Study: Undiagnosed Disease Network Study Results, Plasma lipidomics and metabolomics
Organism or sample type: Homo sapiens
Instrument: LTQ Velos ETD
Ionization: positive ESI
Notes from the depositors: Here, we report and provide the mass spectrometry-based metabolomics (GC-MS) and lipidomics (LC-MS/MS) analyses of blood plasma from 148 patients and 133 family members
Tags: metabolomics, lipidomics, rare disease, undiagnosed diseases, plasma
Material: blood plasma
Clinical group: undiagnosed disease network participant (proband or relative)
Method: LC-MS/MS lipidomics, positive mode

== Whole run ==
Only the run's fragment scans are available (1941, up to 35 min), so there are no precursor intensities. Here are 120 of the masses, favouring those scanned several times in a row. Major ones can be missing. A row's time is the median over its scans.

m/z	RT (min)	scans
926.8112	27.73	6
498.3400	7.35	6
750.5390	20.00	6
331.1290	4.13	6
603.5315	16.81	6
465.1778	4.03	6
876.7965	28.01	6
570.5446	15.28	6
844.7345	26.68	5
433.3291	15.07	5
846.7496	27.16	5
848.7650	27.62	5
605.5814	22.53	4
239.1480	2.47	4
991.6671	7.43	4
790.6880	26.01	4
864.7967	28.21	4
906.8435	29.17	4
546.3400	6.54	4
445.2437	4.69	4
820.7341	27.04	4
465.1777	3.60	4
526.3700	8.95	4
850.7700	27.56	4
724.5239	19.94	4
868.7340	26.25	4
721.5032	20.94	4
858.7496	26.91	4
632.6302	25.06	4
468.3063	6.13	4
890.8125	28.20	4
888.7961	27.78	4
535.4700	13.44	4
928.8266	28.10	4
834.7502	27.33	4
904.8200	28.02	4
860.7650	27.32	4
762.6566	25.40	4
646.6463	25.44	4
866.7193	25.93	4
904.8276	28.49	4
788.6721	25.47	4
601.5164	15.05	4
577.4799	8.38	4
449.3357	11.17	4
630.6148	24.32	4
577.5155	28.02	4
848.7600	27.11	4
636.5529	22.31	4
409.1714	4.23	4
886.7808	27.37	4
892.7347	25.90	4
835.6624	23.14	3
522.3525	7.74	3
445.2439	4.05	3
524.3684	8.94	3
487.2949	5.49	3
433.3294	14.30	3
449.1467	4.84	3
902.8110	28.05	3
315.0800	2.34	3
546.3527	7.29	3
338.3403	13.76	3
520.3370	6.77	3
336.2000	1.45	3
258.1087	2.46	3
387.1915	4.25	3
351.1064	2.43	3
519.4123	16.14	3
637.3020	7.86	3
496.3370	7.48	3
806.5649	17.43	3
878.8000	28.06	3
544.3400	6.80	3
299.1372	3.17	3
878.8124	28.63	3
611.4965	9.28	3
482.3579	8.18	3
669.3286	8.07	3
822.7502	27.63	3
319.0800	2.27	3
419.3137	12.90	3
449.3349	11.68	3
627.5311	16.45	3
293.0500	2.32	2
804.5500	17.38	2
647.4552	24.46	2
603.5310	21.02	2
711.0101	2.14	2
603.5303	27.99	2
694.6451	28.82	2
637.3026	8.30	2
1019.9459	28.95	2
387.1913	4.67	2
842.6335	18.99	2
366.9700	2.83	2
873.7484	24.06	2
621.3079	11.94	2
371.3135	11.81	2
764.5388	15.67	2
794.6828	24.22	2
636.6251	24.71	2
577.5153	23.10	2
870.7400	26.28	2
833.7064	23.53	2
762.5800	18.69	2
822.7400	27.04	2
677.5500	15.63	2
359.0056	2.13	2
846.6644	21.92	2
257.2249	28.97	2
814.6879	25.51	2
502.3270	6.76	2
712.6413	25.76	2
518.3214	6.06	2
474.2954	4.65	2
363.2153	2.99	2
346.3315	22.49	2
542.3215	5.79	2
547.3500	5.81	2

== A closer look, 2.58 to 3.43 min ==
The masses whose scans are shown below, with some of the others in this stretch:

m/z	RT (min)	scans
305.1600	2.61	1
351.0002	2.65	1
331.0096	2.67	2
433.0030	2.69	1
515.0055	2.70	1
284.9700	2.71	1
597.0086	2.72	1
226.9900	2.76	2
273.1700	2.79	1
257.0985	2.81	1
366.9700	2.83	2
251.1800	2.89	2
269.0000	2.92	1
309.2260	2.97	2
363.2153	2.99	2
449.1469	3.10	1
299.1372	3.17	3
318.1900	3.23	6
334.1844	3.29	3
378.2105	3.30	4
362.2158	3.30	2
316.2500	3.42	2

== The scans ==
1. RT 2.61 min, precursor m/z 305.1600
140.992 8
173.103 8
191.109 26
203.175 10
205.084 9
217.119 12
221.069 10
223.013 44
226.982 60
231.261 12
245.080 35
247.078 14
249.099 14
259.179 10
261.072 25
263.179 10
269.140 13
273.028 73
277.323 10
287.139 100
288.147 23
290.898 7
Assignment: Losses from the precursor: 2 H2O to 269.140, C4H8 to 249.099. No formula scored well. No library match.

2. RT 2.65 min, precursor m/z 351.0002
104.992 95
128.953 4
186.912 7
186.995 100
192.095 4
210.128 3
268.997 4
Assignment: Likely salt cluster ion: C8H12O8Na5+.

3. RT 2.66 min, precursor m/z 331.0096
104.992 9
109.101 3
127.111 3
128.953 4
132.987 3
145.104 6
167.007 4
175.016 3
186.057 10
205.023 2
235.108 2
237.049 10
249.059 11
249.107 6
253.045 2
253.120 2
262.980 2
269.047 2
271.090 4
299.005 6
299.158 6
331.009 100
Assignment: Low-mass fragments fit 127.111 C8H15O+, 109.101 C8H13+. No formula scored well. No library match.

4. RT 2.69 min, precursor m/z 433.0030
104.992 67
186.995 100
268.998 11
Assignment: Likely salt cluster ion: C10H15O10Na6+.

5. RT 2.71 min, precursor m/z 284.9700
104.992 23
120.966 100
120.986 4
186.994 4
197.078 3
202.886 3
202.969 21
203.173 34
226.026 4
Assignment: Likely salt cluster ion: C6H9O6Na3K+.

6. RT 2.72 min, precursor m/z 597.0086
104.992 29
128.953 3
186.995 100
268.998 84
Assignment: Likely salt cluster ion: C14H21O14Na8+.

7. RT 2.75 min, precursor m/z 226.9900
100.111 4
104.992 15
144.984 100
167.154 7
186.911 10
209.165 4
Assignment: Reads as inorganic or metal-containing ion.

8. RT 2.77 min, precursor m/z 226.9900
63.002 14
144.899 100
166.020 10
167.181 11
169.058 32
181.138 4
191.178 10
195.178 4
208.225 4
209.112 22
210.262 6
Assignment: Reads as inorganic or metal-containing ion. A better scan would help confirm this.

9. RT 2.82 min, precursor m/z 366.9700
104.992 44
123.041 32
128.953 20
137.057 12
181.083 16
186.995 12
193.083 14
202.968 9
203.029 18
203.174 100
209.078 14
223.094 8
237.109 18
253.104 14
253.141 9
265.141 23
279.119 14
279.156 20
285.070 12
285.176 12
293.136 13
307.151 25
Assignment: Reads as inorganic or metal-containing ion. A better scan would help confirm this.

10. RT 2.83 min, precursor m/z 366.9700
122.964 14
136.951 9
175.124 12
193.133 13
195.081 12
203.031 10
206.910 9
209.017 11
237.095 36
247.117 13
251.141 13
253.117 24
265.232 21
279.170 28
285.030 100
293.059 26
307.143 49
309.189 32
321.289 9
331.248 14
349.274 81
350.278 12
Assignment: Reads as inorganic or metal-containing ion. A better scan would help confirm this.

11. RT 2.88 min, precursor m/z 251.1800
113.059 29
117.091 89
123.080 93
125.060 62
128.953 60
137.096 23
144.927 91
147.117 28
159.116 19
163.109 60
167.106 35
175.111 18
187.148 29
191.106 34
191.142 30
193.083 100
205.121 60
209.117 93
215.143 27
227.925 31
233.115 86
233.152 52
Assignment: Low-mass fragments fit 159.116 C12H15+, 147.117 C11H15+, 117.091 C6H13O2+. No formula scored well. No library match.

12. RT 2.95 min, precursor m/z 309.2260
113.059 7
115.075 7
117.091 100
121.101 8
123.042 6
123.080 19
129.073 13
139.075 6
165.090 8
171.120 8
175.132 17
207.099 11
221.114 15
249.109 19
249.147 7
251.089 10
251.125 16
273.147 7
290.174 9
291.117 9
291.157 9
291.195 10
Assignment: Tentatively PPG (5), CC(O)COC(C)COC(C)COC(C)COC(C)CO or a related isomer (C15H32O6, [M+H]+).
Annotated peaks: 175.132 C9H19O3+; 165.090 C10H13O2+; 139.075 C8H11O2+; 123.080 C8H11O+; 121.101 C9H13+; 117.091 C6H13O2+; 115.075 C6H11O2+; 113.059 C6H9O2+
Ranked candidates for C15H32O6 [M+H]+: PPG (5), CC(O)COC(C)COC(C)COC(C)COC(C)CO, p=14%; OCCCOCCCOCCCOCCCOCCCO, p=11%; COC(C)COCC(C)OCCOC(C)COCC(C)O, p=4%; something else, p=71%

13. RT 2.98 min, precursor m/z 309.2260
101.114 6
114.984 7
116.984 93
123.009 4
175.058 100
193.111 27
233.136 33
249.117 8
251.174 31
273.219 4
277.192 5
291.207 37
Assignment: The ion is C15H33O6+. A better scan would help confirm this. Much of the strong signal is not assigned to this ion.

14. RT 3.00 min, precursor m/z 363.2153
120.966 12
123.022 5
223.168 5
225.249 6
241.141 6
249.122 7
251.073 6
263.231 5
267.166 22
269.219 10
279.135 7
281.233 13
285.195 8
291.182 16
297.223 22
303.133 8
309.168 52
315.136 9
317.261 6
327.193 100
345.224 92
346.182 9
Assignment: The ion is C21H31O5+. A better scan would help confirm this.

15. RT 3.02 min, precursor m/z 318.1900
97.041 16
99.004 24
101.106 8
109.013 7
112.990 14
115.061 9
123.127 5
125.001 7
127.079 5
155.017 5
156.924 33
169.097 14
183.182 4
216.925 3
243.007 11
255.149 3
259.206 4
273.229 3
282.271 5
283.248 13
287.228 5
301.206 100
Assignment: The ion is C15H28NO6+. A better scan would help confirm this. Much of the strong signal is not assigned to this ion.

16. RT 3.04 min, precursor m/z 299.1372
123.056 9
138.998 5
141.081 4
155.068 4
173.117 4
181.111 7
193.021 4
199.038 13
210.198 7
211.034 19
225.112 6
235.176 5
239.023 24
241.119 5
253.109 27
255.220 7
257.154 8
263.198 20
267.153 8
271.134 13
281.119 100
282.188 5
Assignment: Best ion formula, uncertain: C17H19N2O3+. A better scan would help confirm this. Much of the strong signal is not assigned to this ion.

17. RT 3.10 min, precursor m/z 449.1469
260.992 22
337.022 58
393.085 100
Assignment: Losses from the precursor: C4H8 to 393.085. Ranked ion formulas (unconfirmed): C20H25N4O6S+ 0.25. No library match.

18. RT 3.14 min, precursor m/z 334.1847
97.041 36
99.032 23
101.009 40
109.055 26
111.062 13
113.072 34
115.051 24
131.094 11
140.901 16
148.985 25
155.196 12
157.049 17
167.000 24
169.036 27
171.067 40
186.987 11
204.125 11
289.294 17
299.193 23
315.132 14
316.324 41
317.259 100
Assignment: The ion is C15H28NO7+. A better scan would help confirm this. Much of the strong signal is not assigned to this ion.

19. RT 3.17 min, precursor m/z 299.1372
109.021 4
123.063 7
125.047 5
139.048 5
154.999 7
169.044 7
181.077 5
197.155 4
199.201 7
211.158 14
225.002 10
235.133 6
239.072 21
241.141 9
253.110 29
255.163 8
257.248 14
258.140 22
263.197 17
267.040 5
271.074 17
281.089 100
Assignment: Best ion formula, uncertain: C17H19N2O3+. A better scan would help confirm this.

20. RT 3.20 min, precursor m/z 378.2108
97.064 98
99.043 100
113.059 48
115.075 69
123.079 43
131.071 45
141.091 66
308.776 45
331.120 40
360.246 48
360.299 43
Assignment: Best ion formula, uncertain: C17H32NO8+. A better scan would help confirm this.
Annotated peaks: 141.091 C8H13O2+; 131.071 C6H11O3+; 115.075 C6H11O2+; 113.059 C6H9O2+; 99.043 C5H7O2+; 97.064 C6H9O+

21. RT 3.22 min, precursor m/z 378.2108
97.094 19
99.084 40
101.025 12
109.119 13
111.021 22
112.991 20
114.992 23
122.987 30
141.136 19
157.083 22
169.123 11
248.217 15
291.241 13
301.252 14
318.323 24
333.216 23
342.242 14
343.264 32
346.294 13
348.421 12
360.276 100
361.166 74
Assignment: Best ion formula, uncertain: C17H32NO8+. A better scan would help confirm this. Much of the strong signal is not assigned to this ion.

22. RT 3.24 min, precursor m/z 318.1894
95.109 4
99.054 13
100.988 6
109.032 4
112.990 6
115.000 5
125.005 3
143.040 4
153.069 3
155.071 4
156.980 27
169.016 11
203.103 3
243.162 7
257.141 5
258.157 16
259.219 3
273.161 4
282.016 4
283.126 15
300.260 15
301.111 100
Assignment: The ion is C15H28NO6+. A better scan would help confirm this. Much of the strong signal is not assigned to this ion.

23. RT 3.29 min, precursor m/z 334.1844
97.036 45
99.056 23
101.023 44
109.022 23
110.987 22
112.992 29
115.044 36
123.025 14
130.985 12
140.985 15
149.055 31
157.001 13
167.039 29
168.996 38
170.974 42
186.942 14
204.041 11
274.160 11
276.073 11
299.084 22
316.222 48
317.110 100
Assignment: The ion is C15H28NO7+. A better scan would help confirm this. Much of the strong signal is not assigned to this ion.

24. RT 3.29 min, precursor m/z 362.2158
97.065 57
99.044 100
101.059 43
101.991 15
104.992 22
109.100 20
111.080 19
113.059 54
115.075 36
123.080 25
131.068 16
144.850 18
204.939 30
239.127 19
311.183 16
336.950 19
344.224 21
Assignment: Ion C17H32NO7+, likely [M+NH4]+ of C17H28O7; structure open.
Annotated peaks: 123.080 C8H11O+; 115.075 C6H11O2+; 113.059 C6H9O2+; 111.080 C7H11O+; 109.100 C8H13+; 101.059 C5H9O2+; 99.044 C5H7O2+; 97.065 C6H9O+

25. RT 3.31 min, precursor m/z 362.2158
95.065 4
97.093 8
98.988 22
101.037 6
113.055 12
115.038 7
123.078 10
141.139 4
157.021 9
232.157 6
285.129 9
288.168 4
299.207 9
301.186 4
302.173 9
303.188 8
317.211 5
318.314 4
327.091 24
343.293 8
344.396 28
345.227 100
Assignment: The ion is C17H32NO7+. A better scan would help confirm this. Much of the strong signal is not assigned to this ion.

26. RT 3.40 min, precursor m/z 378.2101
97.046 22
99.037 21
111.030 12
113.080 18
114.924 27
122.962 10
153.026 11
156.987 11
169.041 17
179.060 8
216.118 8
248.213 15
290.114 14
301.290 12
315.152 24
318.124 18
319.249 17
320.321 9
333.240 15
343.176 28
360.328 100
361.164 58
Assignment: Best ion formula, uncertain: C17H32NO8+. A better scan would help confirm this. Much of the strong signal is not assigned to this ion.

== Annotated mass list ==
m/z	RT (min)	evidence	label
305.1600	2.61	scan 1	unknown
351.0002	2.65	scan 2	probably a salt cluster ion
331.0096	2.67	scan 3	unknown
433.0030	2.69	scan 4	probably a salt cluster ion
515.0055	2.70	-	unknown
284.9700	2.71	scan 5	probably a salt cluster ion
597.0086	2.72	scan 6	probably a salt cluster ion
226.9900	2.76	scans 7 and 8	probably an inorganic or metal-containing ion
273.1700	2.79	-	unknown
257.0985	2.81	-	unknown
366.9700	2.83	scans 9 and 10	probably an inorganic or metal-containing ion
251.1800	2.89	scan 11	unknown
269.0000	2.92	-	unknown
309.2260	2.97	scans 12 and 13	tentatively PPG (5) or an isomer, C15H32O6 [M+H]+, usually a lab contaminant
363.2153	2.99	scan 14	probably C21H31O5+
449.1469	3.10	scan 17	unknown
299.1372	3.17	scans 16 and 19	tentatively C17H19N2O3+ (the spectrum may be mixed)
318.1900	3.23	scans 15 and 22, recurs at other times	probably C15H28NO6+ (the spectrum may be mixed) (perhaps background, or a peak's tail)
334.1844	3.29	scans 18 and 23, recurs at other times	probably C15H28NO7+ (the spectrum may be mixed) (perhaps background, or a peak's tail)
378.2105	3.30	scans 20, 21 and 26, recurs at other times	tentatively C17H32NO8+ (perhaps background, or a peak's tail)
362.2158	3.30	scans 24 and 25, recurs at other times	probably C17H28O7 [M+NH4]+ (perhaps background, or a peak's tail)
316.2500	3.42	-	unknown